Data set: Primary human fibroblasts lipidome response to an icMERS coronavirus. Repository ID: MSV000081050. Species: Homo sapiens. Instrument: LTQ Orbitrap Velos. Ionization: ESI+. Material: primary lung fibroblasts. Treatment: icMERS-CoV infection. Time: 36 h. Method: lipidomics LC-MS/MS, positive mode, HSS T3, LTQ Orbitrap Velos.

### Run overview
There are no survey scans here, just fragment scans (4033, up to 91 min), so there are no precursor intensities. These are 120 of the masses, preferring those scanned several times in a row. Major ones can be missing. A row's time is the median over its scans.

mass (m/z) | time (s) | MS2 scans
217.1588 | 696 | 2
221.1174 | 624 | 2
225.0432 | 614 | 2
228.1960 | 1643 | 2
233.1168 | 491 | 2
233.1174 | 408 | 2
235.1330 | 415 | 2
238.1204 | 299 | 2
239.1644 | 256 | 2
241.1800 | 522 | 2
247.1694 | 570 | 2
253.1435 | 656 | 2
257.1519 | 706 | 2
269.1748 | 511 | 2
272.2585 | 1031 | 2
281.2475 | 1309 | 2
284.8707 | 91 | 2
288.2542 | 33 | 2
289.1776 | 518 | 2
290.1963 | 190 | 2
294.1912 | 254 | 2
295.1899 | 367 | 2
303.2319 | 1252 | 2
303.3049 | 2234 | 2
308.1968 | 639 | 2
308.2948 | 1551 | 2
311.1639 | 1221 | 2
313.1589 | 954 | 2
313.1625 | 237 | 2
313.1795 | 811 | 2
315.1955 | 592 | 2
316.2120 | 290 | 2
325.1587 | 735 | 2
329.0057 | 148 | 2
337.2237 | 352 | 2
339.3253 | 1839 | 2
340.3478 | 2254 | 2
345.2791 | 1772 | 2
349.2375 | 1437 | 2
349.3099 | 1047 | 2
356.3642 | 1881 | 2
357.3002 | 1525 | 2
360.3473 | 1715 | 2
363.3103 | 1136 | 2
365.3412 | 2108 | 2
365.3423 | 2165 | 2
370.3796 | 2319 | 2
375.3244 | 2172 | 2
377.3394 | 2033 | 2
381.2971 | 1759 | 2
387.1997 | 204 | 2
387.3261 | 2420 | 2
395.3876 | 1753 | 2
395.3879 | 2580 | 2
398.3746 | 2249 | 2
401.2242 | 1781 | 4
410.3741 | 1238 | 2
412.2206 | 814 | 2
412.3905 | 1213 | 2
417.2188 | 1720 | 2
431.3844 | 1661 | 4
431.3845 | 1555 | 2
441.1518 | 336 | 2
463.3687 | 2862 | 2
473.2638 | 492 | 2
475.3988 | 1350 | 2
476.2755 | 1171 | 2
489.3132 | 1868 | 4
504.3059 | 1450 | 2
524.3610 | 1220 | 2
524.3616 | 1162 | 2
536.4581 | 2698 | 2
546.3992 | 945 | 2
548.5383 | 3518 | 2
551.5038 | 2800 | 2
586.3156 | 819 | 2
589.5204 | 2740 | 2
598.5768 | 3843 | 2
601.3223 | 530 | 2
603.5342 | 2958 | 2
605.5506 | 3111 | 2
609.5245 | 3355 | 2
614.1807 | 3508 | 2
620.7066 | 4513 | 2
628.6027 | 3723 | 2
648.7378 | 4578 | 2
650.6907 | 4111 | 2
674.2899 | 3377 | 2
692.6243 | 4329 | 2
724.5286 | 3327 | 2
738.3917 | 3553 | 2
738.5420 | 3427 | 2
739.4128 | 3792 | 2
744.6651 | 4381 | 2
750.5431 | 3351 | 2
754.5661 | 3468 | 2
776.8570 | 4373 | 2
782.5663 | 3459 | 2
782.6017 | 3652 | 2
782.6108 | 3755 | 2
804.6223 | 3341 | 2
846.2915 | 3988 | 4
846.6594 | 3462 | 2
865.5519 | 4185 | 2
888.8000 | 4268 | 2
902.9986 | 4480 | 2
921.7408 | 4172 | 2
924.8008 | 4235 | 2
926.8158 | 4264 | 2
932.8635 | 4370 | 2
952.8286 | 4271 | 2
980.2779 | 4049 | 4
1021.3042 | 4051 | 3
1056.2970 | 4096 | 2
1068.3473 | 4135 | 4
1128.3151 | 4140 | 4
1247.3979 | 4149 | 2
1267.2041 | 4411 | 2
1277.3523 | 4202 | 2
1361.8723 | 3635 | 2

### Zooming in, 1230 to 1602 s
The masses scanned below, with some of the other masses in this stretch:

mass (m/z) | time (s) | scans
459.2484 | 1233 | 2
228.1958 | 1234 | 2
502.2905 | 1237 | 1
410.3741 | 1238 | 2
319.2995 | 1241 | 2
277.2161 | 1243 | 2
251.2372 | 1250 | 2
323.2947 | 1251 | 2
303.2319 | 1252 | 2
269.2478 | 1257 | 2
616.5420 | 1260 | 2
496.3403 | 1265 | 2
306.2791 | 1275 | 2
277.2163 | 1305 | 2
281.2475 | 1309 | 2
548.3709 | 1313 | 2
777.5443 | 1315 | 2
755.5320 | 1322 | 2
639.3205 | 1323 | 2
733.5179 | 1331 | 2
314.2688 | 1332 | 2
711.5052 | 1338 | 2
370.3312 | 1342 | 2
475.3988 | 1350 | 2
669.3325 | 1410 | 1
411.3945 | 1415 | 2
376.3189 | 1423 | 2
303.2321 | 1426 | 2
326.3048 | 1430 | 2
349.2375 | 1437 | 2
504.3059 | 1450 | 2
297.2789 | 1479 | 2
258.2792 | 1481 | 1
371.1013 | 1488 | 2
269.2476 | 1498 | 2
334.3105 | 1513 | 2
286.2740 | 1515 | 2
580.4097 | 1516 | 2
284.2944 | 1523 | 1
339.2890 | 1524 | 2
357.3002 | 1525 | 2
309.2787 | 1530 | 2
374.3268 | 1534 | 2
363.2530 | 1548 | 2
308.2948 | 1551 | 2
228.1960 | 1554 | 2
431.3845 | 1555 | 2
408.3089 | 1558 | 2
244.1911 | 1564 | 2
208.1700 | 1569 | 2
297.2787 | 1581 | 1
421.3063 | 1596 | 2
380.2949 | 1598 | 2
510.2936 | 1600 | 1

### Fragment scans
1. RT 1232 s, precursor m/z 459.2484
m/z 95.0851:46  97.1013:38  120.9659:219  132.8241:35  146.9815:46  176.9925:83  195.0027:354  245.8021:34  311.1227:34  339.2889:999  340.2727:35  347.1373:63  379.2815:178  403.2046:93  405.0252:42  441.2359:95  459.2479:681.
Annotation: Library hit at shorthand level: LPA 18:1 | C21H41O7P | [M+Na]+. Compound class: lysophosphatidic acid.
Assigned peaks: 95.0851: C7H11+; 146.9815: C2H5NaO4P+; 176.9925: C3H7NaO5P+; 195.0027: C3H9NaO6P+; 379.2815: C21H40NaO4+; 441.2359: C21H39NaO6P+; 459.2479: C21H41NaO7P+ precursor

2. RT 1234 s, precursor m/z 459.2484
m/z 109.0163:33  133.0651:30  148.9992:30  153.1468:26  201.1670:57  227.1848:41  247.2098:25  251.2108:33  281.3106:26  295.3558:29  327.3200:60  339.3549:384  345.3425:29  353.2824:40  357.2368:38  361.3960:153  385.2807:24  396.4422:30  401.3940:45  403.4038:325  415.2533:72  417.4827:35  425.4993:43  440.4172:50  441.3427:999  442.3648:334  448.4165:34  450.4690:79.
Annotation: Ion formula C21H41NaO7P+; adduct and structure open. This scan alone may not settle the call. Some main peaks are unassigned, so the spectrum may be mixed.

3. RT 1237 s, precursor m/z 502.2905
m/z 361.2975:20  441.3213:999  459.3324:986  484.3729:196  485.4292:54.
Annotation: Ion formula C23H46NNaO7P+; adduct and structure open. This scan alone may not settle the call. Some main peaks are unassigned, so the spectrum may be mixed.

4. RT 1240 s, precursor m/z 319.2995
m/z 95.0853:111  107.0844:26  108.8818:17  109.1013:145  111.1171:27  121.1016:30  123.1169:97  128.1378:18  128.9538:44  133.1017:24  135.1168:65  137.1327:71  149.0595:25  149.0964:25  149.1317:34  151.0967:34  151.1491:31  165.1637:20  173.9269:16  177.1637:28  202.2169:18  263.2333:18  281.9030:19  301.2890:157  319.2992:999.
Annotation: Ion formula C22H39O+; adduct and structure open. Likely class: Fatty Acyls.
Assigned peaks: 95.0853: C7H11+; 109.1013: C8H13+; 111.1171: C8H15+; 121.1016: C9H13+; 123.1169: C9H15+; 133.1017: C10H13+; 135.1168: C10H15+; 137.1327: C10H17+; 149.0964: C10H13O+; 149.1317: C11H17+; 165.1637: C12H21+; 177.1637: C13H21+; 301.2890: C22H37+; 319.2992: C22H39O+ precursor

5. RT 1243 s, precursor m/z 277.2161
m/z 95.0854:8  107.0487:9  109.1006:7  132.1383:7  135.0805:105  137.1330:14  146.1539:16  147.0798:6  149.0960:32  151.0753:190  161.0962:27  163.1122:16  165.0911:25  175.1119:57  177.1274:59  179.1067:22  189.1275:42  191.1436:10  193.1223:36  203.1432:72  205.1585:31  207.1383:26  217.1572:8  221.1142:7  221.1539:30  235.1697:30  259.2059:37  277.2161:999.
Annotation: Ion formula C18H29O2+; adduct and structure open.
Assigned peaks: 95.0854: C7H11+; 107.0487: C7H7O+; 135.0805: C9H11O+; 137.1330: C10H17+; 149.0960: C10H13O+; 151.0753: C9H11O2+; 161.0962: C11H13O+; 163.1122: C11H15O+; 165.0911: C10H13O2+; 175.1119: C12H15O+; 177.1274: C12H17O+; 179.1067: C11H15O2+; 189.1275: C13H17O+; 191.1436: C13H19O+; 193.1223: C12H17O2+; 203.1432: C14H19O+; 205.1585: C14H21O+; 207.1383: C13H19O2+; 221.1539: C14H21O2+; 235.1697: C15H23O2+; 259.2059: C18H27O+; 277.2161: C18H29O2+ precursor

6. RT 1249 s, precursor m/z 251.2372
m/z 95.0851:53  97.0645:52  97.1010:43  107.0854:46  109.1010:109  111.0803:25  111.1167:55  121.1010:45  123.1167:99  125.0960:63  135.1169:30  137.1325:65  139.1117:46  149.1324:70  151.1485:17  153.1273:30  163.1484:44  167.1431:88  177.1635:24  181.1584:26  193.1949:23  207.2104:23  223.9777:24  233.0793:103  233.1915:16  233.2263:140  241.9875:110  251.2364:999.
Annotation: Ion formula C17H31O+; adduct and structure open.
Assigned peaks: 95.0851: C7H11+; 97.0645: C6H9O+; 97.1010: C7H13+; 107.0854: C8H11+; 109.1010: C8H13+; 111.0803: C7H11O+; 111.1167: C8H15+; 121.1010: C9H13+; 123.1167: C9H15+; 125.0960: C8H13O+; 135.1169: C10H15+; 137.1325: C10H17+; 139.1117: C9H15O+; 149.1324: C11H17+; 151.1485: C11H19+; 153.1273: C10H17O+; 163.1484: C12H19+; 167.1431: C11H19O+; 177.1635: C13H21+; 181.1584: C12H21O+; 193.1949: C14H25+; 207.2104: C15H27+; 233.2263: C17H29+; 251.2364: C17H31O+ precursor

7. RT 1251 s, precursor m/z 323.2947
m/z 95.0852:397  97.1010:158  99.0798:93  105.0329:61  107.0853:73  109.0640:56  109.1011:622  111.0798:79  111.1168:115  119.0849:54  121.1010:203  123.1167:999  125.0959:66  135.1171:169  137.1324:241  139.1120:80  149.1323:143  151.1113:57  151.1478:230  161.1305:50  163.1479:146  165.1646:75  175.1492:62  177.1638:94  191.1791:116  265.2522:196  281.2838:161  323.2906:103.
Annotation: Ion formula C21H39O2+; adduct and structure open.
Assigned peaks: 95.0852: C7H11+; 97.1010: C7H13+; 99.0798: C6H11O+; 107.0853: C8H11+; 109.0640: C7H9O+; 109.1011: C8H13+; 111.0798: C7H11O+; 111.1168: C8H15+; 119.0849: C9H11+; 121.1010: C9H13+; 123.1167: C9H15+; 125.0959: C8H13O+; 135.1171: C10H15+; 137.1324: C10H17+; 139.1120: C9H15O+; 149.1323: C11H17+; 151.1113: C10H15O+; 151.1478: C11H19+; 163.1479: C12H19+; 165.1646: C12H21+; 177.1638: C13H21+; 191.1791: C14H23+; 265.2522: C18H33O+; 281.2838: C19H37O+; 323.2906: C21H39O2+ precursor

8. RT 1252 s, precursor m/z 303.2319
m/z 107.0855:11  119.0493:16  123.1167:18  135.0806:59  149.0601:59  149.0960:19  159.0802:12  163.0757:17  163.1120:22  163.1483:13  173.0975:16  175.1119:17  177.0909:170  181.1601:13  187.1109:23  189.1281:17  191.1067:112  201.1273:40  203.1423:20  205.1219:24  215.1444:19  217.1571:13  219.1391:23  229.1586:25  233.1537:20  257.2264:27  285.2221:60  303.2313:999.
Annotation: Ion formula C20H31O2+; adduct and structure open.
Assigned peaks: 107.0855: C8H11+; 119.0493: C8H7O+; 123.1167: C9H15+; 135.0806: C9H11O+; 149.0601: C9H9O2+; 149.0960: C10H13O+; 159.0802: C11H11O+; 163.0757: C10H11O2+; 163.1120: C11H15O+; 163.1483: C12H19+; 175.1119: C12H15O+; 177.0909: C11H13O2+; 187.1109: C13H15O+; 189.1281: C13H17O+; 191.1067: C12H15O2+; 201.1273: C14H17O+; 203.1423: C14H19O+; 205.1219: C13H17O2+; 229.1586: C16H21O+; 233.1537: C15H21O2+; 257.2264: C19H29+; 285.2221: C20H29O+; 303.2313: C20H31O2+ precursor

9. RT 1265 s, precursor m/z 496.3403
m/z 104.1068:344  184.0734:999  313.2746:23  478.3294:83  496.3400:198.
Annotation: Lipid: LPC 16:0 (C24H50NO7P, [M+H]+). Branching and the place of the chain on the backbone are not determined.
Assigned peaks: 104.1068: C5H14NO+; 184.0734: C5H15NO4P+; 478.3294: C24H49NO6P+; 496.3400: C24H51NO7P+ precursor

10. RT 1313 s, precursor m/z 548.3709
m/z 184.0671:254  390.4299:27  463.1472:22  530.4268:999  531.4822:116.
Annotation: Tentative composition C28H55NO7P+. Some main peaks are unassigned, so the spectrum may be mixed.

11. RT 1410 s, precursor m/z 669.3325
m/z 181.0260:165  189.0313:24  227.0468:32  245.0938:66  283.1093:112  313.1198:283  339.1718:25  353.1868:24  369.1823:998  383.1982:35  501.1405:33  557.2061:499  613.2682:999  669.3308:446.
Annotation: Neutral losses: C4H8 to 613.2682. Tentative formulas, best first: C41H46N2NaO5+, score 0.15.

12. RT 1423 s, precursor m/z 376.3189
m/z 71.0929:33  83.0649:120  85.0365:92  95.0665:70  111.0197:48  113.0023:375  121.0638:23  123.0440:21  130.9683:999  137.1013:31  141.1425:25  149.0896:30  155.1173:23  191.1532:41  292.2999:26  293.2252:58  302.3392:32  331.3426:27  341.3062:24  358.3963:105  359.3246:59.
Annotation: Tentative composition C22H43NNaO2+. This ion alone may not settle the call. Some main peaks are unassigned, so the spectrum may be mixed.

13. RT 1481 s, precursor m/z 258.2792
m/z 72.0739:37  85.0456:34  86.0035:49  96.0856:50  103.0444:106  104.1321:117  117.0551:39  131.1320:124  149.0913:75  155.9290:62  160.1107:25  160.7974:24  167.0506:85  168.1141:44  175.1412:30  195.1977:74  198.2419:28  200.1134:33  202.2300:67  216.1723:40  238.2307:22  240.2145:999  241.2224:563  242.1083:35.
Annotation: Tentative composition C16H36NO+. Some main peaks are unassigned, so the spectrum may be mixed.

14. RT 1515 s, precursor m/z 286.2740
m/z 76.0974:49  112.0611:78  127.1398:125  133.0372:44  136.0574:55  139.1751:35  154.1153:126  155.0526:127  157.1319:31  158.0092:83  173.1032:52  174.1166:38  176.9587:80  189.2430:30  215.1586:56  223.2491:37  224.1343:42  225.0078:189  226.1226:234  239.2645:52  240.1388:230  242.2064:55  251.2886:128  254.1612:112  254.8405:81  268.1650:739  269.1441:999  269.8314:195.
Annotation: Tentative composition C17H36NO2+. Some main peaks are unassigned, so the spectrum may be mixed.

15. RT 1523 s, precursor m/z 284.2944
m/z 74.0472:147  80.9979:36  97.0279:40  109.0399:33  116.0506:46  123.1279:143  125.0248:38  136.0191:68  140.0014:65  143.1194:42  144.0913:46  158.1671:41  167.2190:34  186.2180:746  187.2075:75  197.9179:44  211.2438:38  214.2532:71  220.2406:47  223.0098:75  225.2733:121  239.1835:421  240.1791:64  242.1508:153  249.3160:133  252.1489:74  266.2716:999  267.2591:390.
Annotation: Tentative composition C18H38NO+. Some main peaks are unassigned, so the spectrum may be mixed.

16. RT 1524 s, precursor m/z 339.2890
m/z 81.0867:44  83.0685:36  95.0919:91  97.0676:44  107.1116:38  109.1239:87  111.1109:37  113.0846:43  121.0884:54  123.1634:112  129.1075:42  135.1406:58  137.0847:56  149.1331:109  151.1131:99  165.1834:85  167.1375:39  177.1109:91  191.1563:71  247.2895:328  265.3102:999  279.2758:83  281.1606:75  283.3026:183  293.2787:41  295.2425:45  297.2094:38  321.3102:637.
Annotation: Ion formula C21H39O3+; adduct and structure open. This scan alone may not settle the call. Some main peaks are unassigned, so the spectrum may be mixed.

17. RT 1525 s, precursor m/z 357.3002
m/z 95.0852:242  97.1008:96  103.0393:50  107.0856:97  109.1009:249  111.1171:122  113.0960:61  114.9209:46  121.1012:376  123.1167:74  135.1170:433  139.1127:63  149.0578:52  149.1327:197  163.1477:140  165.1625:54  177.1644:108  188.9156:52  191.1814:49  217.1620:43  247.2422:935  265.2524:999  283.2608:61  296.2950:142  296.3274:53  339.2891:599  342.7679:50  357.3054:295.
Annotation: MG 18:1, C21H40O4, [M+H]+ (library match).
Assigned peaks: 95.0852: C7H11+; 97.1008: C7H13+; 107.0856: C8H11+; 109.1009: C8H13+; 111.1171: C8H15+; 121.1012: C9H13+; 123.1167: C9H15+; 135.1170: C10H15+; 139.1127: C9H15O+; 149.1327: C11H17+; 163.1477: C12H19+; 177.1644: C13H21+; 247.2422: C18H31+; 265.2524: C18H33O+; 339.2891: C21H39O3+

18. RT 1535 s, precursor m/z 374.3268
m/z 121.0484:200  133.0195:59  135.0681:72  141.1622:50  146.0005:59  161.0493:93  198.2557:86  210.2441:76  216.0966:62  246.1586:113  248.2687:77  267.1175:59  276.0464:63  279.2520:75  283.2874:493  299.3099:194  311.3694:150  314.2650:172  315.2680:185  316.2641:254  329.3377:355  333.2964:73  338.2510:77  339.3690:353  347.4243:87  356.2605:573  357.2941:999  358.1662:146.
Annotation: Tentative composition C21H44NO4+. This scan alone may not settle the call. Some main peaks are unassigned, so the spectrum may be mixed.

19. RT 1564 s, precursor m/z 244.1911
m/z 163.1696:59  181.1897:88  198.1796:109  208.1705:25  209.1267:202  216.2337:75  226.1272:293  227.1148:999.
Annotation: Tentative composition C13H26NO3+. This scan alone may not settle the call. Some main peaks are unassigned, so the spectrum may be mixed.

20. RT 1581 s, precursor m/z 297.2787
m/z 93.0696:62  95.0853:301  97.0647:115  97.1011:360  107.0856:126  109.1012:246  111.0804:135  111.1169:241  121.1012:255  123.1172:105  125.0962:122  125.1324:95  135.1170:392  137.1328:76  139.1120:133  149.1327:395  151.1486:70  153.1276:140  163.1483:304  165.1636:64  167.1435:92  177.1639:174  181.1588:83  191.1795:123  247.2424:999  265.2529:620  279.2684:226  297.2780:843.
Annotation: C19H37O2+; most likely C19H36O2 as [M+H]+. No structure assigned. Likely class: Fatty Acyls.
Assigned peaks: 93.0696: C7H9+; 95.0853: C7H11+; 97.0647: C6H9O+; 97.1011: C7H13+; 107.0856: C8H11+; 109.1012: C8H13+; 111.0804: C7H11O+; 111.1169: C8H15+; 121.1012: C9H13+; 123.1172: C9H15+; 125.0962: C8H13O+; 125.1324: C9H17+; 135.1170: C10H15+; 137.1328: C10H17+; 139.1120: C9H15O+; 149.1327: C11H17+; 151.1486: C11H19+; 153.1276: C10H17O+; 163.1483: C12H19+; 165.1636: C12H21+; 167.1435: C11H19O+; 181.1588: C12H21O+; 247.2424: C18H31+; 265.2529: C18H33O+; 279.2684: C19H35O+; 297.2780: C19H37O2+ precursor

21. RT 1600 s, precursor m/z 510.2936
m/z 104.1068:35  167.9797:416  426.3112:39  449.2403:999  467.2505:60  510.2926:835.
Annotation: Tentative formulas, best first: C27H41N3NaO5+, score 0.13.

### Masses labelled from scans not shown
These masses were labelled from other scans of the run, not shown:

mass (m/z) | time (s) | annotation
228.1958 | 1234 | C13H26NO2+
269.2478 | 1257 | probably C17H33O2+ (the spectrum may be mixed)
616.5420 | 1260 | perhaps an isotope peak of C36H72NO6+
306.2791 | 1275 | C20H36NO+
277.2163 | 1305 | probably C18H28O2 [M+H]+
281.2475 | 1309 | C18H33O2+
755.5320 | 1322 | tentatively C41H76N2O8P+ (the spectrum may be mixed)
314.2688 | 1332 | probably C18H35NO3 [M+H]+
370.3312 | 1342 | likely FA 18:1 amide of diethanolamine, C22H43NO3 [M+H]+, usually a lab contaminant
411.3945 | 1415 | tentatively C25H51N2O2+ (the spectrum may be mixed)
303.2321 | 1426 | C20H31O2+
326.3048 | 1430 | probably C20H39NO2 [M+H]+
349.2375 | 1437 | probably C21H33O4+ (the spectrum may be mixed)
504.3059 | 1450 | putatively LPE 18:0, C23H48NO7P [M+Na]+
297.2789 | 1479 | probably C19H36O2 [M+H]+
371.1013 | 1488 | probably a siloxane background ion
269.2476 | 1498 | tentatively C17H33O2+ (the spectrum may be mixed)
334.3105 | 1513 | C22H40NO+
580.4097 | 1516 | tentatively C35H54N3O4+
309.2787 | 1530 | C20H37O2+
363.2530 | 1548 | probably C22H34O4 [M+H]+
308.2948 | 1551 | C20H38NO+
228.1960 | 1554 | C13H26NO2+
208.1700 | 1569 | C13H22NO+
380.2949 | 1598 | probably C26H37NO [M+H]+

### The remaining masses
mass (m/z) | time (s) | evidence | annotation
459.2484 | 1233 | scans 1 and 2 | putatively LPA 18:1, C21H41O7P [M+Na]+
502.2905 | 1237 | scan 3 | probably C23H46NNaO7P+ (the spectrum may be mixed)
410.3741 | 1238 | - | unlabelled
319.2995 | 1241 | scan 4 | C22H39O+
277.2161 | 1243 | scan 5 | C18H29O2+
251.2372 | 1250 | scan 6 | C17H31O+
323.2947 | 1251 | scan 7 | C21H39O2+
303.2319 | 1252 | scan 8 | C20H31O2+
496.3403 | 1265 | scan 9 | LPC 16:0, C24H50NO7P [M+H]+
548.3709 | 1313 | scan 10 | tentatively C28H55NO7P+ (the spectrum may be mixed)
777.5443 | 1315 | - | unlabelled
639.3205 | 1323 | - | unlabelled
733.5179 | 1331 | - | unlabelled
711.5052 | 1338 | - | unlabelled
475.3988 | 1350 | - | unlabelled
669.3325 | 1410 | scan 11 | unlabelled
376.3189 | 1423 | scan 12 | tentatively C22H43NNaO2+ (the spectrum may be mixed)
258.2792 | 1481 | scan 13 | tentatively C16H36NO+ (the spectrum may be mixed)
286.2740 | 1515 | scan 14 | tentatively C17H36NO2+ (the spectrum may be mixed)
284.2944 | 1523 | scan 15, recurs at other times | tentatively C18H38NO+ (the spectrum may be mixed) (perhaps background, or a peak's tail)
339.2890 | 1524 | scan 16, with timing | probably [M+H-H2O]+ of the molecule that gives 357.3002 (putatively MG 18:1)
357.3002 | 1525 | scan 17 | putatively MG 18:1, C21H40O4 [M+H]+
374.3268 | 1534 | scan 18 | tentatively C21H44NO4+ (the spectrum may be mixed)
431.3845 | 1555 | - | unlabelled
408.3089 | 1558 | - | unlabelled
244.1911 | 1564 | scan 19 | tentatively C13H26NO3+ (the spectrum may be mixed)
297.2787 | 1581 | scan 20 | probably C19H36O2 [M+H]+
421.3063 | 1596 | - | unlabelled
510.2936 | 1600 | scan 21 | unlabelled

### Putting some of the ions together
- At 1525 s, 2 masses probably come from one molecule, putatively MG 18:1 (C21H40O4): 357.3002 [M+H]+ and 339.2890 [M+H-H2O]+.